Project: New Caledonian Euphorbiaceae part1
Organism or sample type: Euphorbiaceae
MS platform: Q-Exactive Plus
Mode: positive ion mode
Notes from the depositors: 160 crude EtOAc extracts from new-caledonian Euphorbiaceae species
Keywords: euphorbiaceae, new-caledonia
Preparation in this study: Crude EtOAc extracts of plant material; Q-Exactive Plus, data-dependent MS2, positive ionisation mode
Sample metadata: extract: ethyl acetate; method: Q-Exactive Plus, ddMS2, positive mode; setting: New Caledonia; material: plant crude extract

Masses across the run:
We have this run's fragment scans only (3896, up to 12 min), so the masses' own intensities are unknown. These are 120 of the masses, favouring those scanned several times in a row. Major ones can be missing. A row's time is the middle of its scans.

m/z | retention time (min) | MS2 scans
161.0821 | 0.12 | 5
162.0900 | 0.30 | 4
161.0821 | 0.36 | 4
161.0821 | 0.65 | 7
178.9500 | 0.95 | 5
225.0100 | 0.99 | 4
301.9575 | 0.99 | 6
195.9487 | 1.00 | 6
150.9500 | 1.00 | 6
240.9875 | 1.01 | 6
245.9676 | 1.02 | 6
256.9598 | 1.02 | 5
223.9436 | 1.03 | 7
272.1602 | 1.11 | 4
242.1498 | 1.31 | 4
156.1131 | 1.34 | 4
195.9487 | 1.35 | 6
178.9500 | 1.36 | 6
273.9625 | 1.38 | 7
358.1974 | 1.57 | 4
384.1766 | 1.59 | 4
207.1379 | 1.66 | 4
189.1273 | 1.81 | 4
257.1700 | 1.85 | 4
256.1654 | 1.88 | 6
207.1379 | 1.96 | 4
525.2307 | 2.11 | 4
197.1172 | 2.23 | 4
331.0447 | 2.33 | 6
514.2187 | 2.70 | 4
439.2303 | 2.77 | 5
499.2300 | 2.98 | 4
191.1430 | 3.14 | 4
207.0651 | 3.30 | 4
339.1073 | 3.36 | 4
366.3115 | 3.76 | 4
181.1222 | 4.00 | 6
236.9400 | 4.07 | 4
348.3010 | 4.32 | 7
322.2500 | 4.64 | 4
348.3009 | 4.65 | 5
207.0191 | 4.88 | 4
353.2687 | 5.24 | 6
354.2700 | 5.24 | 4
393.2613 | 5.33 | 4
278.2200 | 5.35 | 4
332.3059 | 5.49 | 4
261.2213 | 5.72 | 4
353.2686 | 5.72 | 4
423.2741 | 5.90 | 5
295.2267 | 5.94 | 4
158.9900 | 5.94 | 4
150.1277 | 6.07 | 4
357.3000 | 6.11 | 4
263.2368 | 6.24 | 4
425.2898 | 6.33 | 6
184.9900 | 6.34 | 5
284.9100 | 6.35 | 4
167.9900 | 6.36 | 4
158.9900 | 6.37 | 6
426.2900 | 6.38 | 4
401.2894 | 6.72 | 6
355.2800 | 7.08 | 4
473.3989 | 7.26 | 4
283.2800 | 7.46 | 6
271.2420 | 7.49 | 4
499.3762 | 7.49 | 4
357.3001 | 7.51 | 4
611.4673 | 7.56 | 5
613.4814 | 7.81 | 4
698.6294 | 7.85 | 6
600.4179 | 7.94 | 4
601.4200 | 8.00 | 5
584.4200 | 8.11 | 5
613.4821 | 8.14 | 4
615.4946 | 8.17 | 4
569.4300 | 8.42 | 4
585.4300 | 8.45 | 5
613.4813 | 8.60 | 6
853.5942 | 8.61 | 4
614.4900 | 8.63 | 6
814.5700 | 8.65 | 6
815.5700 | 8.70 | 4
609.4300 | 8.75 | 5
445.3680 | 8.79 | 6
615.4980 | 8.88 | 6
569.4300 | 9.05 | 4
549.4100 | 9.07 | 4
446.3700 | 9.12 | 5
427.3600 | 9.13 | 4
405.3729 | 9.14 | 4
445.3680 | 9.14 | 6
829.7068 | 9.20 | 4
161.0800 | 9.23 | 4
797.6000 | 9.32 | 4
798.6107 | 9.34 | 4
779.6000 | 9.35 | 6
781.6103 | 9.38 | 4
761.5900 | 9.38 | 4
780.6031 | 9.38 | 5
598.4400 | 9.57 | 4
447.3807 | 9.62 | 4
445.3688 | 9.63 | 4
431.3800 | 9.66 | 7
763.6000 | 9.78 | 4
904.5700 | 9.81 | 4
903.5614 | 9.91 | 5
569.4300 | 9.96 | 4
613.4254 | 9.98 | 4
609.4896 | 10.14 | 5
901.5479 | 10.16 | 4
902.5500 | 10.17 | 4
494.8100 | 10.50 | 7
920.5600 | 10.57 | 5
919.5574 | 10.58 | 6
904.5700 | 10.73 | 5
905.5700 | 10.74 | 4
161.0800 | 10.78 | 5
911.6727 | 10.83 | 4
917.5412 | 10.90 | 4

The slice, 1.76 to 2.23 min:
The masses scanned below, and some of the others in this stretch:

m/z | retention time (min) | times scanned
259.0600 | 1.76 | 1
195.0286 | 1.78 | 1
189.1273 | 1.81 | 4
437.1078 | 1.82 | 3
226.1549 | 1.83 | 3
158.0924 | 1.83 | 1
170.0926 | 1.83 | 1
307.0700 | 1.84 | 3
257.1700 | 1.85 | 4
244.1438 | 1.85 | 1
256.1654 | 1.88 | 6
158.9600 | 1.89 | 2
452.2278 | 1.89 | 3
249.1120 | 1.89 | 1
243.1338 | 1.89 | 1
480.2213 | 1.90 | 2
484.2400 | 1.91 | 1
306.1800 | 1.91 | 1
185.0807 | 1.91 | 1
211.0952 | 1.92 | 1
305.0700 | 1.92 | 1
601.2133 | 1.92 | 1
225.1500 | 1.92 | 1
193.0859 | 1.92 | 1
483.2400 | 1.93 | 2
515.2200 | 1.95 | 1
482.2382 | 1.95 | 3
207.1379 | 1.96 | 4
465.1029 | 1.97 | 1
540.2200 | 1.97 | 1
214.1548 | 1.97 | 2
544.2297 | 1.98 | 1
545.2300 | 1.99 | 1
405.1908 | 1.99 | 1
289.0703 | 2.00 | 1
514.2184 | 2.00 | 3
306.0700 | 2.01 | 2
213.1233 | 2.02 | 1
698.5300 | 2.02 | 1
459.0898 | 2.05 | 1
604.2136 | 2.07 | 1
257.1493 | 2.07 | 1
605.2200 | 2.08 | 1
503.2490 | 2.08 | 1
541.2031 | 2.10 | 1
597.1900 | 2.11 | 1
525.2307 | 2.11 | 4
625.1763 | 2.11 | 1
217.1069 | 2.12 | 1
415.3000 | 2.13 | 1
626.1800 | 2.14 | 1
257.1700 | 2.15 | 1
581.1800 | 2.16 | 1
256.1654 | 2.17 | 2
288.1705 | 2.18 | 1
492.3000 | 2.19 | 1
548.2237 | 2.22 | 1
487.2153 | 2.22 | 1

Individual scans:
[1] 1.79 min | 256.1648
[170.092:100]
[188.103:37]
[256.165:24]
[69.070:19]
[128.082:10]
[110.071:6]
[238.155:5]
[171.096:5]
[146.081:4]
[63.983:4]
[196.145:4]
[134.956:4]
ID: Fragments with one fitting formula: 170.092 C7H12N3O2+, 128.082 C5H10N3O+, 110.071 C5H8N3+, 69.070 C5H9+.

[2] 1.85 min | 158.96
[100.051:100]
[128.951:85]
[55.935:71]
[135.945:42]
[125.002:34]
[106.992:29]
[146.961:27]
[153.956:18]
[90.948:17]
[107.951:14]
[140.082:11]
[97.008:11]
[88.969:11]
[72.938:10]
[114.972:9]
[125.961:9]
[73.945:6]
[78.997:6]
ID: Likely inorganic or metal-containing ion. (p = 0.80)

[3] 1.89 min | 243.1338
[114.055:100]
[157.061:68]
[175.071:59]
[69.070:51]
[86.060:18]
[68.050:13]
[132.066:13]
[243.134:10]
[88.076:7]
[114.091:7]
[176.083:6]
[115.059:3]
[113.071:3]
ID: Fragments with one fitting formula: 157.061 C6H9N2O3+, 132.066 C5H10NO3+, 114.091 C6H12NO+, 114.055 C5H8NO2+, 88.076 C4H10NO+, 86.060 C4H8NO+, 69.070 C5H9+, 68.050 C4H6N+.

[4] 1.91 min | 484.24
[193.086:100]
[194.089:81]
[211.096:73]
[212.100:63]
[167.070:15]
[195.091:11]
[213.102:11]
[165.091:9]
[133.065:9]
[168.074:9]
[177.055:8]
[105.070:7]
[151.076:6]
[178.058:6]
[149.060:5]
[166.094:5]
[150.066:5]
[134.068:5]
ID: Fragments with one fitting formula: 151.076 C9H11O2+, 105.070 C8H9+.

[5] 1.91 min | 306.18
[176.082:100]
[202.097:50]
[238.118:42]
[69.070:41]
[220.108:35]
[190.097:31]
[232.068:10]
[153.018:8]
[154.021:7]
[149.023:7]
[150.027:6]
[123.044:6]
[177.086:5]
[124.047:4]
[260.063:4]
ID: Fragments with one fitting formula: 123.044 C7H7O2+.

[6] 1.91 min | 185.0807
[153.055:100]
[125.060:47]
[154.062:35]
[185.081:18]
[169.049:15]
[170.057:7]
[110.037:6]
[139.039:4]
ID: Neutral formula C9H12O4 ([M+H]+); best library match 3,4,5-Trimethoxyphenol, SMILES O(C)c1c(OC)cc(O)cc1OC.
Peaks:
125.060 = C7H9O2+ (C2H4O2 lost)
139.039 = C7H7O3+ (C2H6O lost)
153.055 = C8H9O3+ (CH4O lost)
154.062 = C8H10O3+•
185.081 = C9H13O4+ precursor

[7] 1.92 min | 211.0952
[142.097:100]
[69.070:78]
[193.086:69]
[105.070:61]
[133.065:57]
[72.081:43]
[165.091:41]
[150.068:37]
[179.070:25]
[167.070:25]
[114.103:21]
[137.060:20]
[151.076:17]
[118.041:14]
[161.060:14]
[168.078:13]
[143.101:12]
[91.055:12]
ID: Fragments with one fitting formula: 151.076 C9H11O2+, 142.097 C6H12N3O+, 114.103 C5H12N3+, 105.070 C8H9+, 91.055 C7H7+, 72.081 C4H10N+, 69.070 C5H9+.

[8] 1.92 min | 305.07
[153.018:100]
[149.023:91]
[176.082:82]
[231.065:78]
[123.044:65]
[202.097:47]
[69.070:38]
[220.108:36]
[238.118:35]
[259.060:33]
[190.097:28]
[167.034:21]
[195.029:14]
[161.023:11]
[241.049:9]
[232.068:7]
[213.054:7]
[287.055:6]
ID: Fragments with one fitting formula: 123.044 C7H7O2+, 69.070 C5H9+.

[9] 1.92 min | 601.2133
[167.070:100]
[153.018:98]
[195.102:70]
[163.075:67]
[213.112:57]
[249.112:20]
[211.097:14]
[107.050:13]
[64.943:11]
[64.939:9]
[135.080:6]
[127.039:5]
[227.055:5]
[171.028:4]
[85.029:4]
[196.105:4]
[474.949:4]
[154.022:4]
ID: Fragments with one fitting formula: 135.080 C9H11O+, 127.039 C6H7O3+, 107.050 C7H7O+.

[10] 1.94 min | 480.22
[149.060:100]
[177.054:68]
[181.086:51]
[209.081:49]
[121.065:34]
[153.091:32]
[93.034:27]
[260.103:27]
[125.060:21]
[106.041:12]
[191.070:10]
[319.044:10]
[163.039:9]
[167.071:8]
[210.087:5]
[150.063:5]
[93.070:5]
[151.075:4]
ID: Fragments with one fitting formula: 167.071 C9H11O3+, 125.060 C7H9O2+, 121.065 C8H9O+, 93.034 C6H5O+.

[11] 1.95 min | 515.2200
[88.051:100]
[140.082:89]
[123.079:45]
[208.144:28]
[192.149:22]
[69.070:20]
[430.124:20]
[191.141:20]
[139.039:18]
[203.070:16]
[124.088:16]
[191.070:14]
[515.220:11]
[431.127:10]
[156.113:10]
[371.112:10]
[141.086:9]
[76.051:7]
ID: Fragments with one fitting formula: 156.113 C7H14N3O+, 140.082 C6H10N3O+, 139.039 C7H7O3+, 124.088 C6H10N3+, 69.070 C5H9+.

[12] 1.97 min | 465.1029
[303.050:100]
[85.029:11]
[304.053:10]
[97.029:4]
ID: Neutral formula C21H20O12 ([M+H]+); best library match Isoquercitroside, SMILES O=c1c(OC2OC(C(O)CO)C(O)C2O)c(-c2ccc(O)c(O)c2)oc2cc(O)cc(O)c12. Alternative with the same formula: Hyperoside (O=c1c(OC2OC(CO)C(O)C(O)C2O)c(-c2ccc(O)c(O)c2)oc2cc(O)cc(O)c12).
Peaks:
85.029 = C4H5O2+
97.029 = C5H5O2+
303.050 = C15H11O7+ (C6H10O5 lost)

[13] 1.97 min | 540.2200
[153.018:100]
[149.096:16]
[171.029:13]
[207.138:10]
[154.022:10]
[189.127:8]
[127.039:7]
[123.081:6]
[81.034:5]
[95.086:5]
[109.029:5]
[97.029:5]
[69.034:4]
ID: Fragments with one fitting formula: 149.096 C10H13O+, 127.039 C6H7O3+, 123.081 C8H11O+, 95.086 C7H11+, 81.034 C5H5O+.

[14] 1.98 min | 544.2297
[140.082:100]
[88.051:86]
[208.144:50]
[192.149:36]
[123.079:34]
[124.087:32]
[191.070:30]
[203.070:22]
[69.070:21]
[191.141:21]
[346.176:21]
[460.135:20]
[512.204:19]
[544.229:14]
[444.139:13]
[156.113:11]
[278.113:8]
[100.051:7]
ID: Fragments with one fitting formula: 156.113 C7H14N3O+, 140.082 C6H10N3O+, 124.087 C6H10N3+, 100.051 C3H6N3O+, 69.070 C5H9+.

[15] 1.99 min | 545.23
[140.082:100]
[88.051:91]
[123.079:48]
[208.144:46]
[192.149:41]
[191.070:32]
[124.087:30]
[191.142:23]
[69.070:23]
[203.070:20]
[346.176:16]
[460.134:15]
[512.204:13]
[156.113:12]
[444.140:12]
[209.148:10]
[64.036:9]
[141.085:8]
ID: Fragments with one fitting formula: 156.113 C7H14N3O+, 140.082 C6H10N3O+, 124.087 C6H10N3+, 69.070 C5H9+.

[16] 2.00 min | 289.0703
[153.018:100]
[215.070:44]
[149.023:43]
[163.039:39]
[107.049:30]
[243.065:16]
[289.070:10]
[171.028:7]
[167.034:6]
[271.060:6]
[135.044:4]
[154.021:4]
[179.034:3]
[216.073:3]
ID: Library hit: Dihydrokaempferol; C15H12O6; [M+H]+; O=C1c2c(O)cc(O)cc2OC(c2ccc(O)cc2)C1O.
Peaks:
107.049 = C7H7O+ (C8H6O5 lost)
135.044 = C8H7O2+ (C7H6O4 lost)
149.023 = C8H5O3+ (C7H8O3 lost)
153.018 = C7H5O4+ (C8H8O2 lost)
163.039 = C9H7O3+ (C6H6O3 lost)
167.034 = C8H7O4+ (C7H6O2 lost)
215.070 = C13H11O3+ (C2H2O3 lost)
243.065 = C14H11O4+ (CH2O2 lost)
271.060 = C15H11O5+ (H2O lost)
289.070 = C15H13O6+ precursor

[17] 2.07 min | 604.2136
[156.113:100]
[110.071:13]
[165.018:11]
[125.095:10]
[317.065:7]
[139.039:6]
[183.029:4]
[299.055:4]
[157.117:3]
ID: Fragments with one fitting formula: 165.018 C8H5O4+, 156.113 C7H14N3O+, 139.039 C7H7O3+, 110.071 C5H8N3+.

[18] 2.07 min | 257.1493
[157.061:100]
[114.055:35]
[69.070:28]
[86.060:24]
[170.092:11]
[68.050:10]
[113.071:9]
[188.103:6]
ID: Fragments with one fitting formula: 157.061 C6H9N2O3+, 114.055 C5H8NO2+, 113.071 C5H9N2O+, 86.060 C4H8NO+, 69.070 C5H9+, 68.050 C4H6N+.

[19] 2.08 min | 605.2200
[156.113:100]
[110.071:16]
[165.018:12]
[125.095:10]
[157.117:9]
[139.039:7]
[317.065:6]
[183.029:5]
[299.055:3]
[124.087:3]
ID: Fragments with one fitting formula: 165.018 C8H5O4+, 156.113 C7H14N3O+, 139.039 C7H7O3+, 110.071 C5H8N3+. Often a marker: 110.071 (histidine immonium); isomers are possible.

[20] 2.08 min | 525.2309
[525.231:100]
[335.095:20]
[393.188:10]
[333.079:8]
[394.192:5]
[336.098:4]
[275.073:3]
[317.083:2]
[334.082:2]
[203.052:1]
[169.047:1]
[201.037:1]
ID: Level 3: C24H38O11 | [M+Na]+ | CC1=C(C=CC(C)OC2OC(CO)C(O)C(O)C2OC2OCC(O)(CO)C2O)C(C)(C)CC(=O)C1 or isomer.
Peaks:
169.047 = C6H10NaO4+
201.037 = C6H10NaO6+
333.079 = C11H18NaO10+ (C13H20O lost)
335.095 = C11H20NaO10+ (C13H18O lost)
393.188 = C19H30NaO7+ (C5H8O4 lost)
525.231 = C24H38NaO11+ precursor

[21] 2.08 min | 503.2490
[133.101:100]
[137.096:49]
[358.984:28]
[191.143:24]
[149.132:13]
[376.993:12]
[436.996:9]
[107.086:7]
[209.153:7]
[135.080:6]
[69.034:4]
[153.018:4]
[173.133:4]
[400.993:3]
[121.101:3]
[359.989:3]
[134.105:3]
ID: Appears at about the same time as scan 20, and together they fit one molecule, C24H38O11, as [M+Na]+ there and [M+H]+ here. [M+H]+ of C24H38O11; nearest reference CC1=C(C=CC(C)OC2OC(CO)C(O)C(O)C2OC2OCC(O)(CO)C2O)C(C)(C)CC(=O)C1, or a close isomer.
Peaks:
107.086 = C8H11+
135.080 = C9H11O+
137.096 = C9H13O+
149.132 = C11H17+
173.133 = C13H17+
191.143 = C13H19O+
209.153 = C13H21O2+

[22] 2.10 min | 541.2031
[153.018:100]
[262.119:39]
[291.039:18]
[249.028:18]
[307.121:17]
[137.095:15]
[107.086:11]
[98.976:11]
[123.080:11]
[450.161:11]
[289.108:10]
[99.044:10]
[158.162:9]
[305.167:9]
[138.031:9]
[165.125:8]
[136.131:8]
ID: Appears at about the same time as scan 20, and together they fit one molecule, C24H38O11, as [M+Na]+ there and [M+K]+ here. Without that clue: Fragments with one fitting formula: 107.086 C8H11+, 99.044 C5H7O2+.

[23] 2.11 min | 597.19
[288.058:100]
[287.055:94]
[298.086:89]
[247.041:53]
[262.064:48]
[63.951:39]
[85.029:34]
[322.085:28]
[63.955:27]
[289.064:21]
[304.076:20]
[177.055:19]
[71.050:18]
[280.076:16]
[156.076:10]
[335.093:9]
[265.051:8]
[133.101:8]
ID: Fragments with one fitting formula: 85.029 C4H5O2+, 71.050 C4H7O+.

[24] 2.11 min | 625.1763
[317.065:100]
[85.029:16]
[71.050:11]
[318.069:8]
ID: Level 2: isorhamnetin-3-O-rutinoside | C28H32O16 | [M+H]+ | C1(O)C(Oc2c(-c3ccc(O)c(OC)c3)oc3cc(O)cc(O)c3c2=O)OC(COC2OC(C)C(O)C(O)C2O)C(O)C1O Isomers are not excluded.
Peaks:
71.050 = C4H7O+
85.029 = C4H5O2+
317.065 = C16H13O7+

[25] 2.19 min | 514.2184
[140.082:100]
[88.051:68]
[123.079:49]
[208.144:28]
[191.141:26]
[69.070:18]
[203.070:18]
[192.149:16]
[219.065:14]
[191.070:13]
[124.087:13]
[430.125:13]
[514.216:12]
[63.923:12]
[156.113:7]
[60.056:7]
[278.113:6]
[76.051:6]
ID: Fragments with one fitting formula: 140.082 C6H10N3O+, 124.087 C6H10N3+, 69.070 C5H9+.

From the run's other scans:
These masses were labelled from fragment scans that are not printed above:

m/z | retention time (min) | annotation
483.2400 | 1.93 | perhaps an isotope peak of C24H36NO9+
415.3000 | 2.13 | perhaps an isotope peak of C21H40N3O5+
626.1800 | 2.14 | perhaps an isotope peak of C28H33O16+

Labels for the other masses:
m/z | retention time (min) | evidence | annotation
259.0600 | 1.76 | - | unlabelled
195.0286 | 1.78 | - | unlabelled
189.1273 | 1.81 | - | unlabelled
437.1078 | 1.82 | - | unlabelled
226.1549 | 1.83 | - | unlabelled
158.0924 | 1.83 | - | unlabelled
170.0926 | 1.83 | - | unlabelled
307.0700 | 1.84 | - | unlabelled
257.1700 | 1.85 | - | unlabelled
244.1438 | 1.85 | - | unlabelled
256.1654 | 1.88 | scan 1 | unlabelled
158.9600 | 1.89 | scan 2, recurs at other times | probably an inorganic or metal-containing ion (perhaps background, or a peak's tail)
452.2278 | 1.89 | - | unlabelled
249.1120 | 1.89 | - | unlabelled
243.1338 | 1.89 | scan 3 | unlabelled
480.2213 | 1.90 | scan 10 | unlabelled
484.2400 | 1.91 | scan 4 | unlabelled
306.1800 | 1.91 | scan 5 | unlabelled
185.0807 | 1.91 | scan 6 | putatively 3,4,5-Trimethoxyphenol, C9H12O4 [M+H]+
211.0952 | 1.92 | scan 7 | unlabelled
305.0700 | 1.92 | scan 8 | unlabelled
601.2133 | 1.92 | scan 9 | unlabelled
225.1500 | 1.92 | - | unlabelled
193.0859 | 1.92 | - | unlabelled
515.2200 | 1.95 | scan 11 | unlabelled
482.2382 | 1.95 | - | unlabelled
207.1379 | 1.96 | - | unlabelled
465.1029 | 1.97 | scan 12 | putatively Isoquercitroside or an isomer, C21H20O12 [M+H]+
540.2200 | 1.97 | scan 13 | unlabelled
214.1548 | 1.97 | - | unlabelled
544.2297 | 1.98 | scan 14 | unlabelled
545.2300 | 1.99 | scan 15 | unlabelled
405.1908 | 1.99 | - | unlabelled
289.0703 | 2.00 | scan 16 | putatively Dihydrokaempferol, C15H12O6 [M+H]+
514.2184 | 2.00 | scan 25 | unlabelled
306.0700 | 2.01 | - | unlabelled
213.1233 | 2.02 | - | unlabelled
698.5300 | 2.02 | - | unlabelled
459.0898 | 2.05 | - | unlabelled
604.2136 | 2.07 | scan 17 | unlabelled
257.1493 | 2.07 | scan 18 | unlabelled
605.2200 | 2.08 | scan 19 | unlabelled
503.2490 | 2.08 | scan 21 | tentatively CC1=C(C=CC(C)OC2OC(CO)C(O)C(O)C2OC2OCC(O)(CO)C2O)C(C)(C)CC(=O)C1 or an isomer, C24H38O11 [M+H]+
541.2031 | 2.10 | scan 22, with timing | probably [M+K]+ of the molecule that gives 503.2490 (C24H38O11)
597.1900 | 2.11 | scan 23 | unlabelled
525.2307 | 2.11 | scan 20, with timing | probably [M+Na]+ of the molecule that gives 503.2490 (C24H38O11)
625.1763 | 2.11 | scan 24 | putatively isorhamnetin-3-O-rutinoside or an isomer, C28H32O16 [M+H]+
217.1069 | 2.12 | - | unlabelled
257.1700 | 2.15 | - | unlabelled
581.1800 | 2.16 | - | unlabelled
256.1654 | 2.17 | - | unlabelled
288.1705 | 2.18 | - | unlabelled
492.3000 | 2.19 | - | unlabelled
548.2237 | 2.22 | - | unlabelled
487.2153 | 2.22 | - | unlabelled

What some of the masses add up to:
- At 2.08 min, 3 masses probably come from one molecule, tentatively CC1=C(C=CC(C)OC2OC(CO)C(O)C(O)C2OC2OCC(O)(CO)C2O)C(C)(C)CC(=O)C1 or an isomer (C24H38O11): 503.2490 [M+H]+, 525.2307 [M+Na]+ and 541.2031 [M+K]+.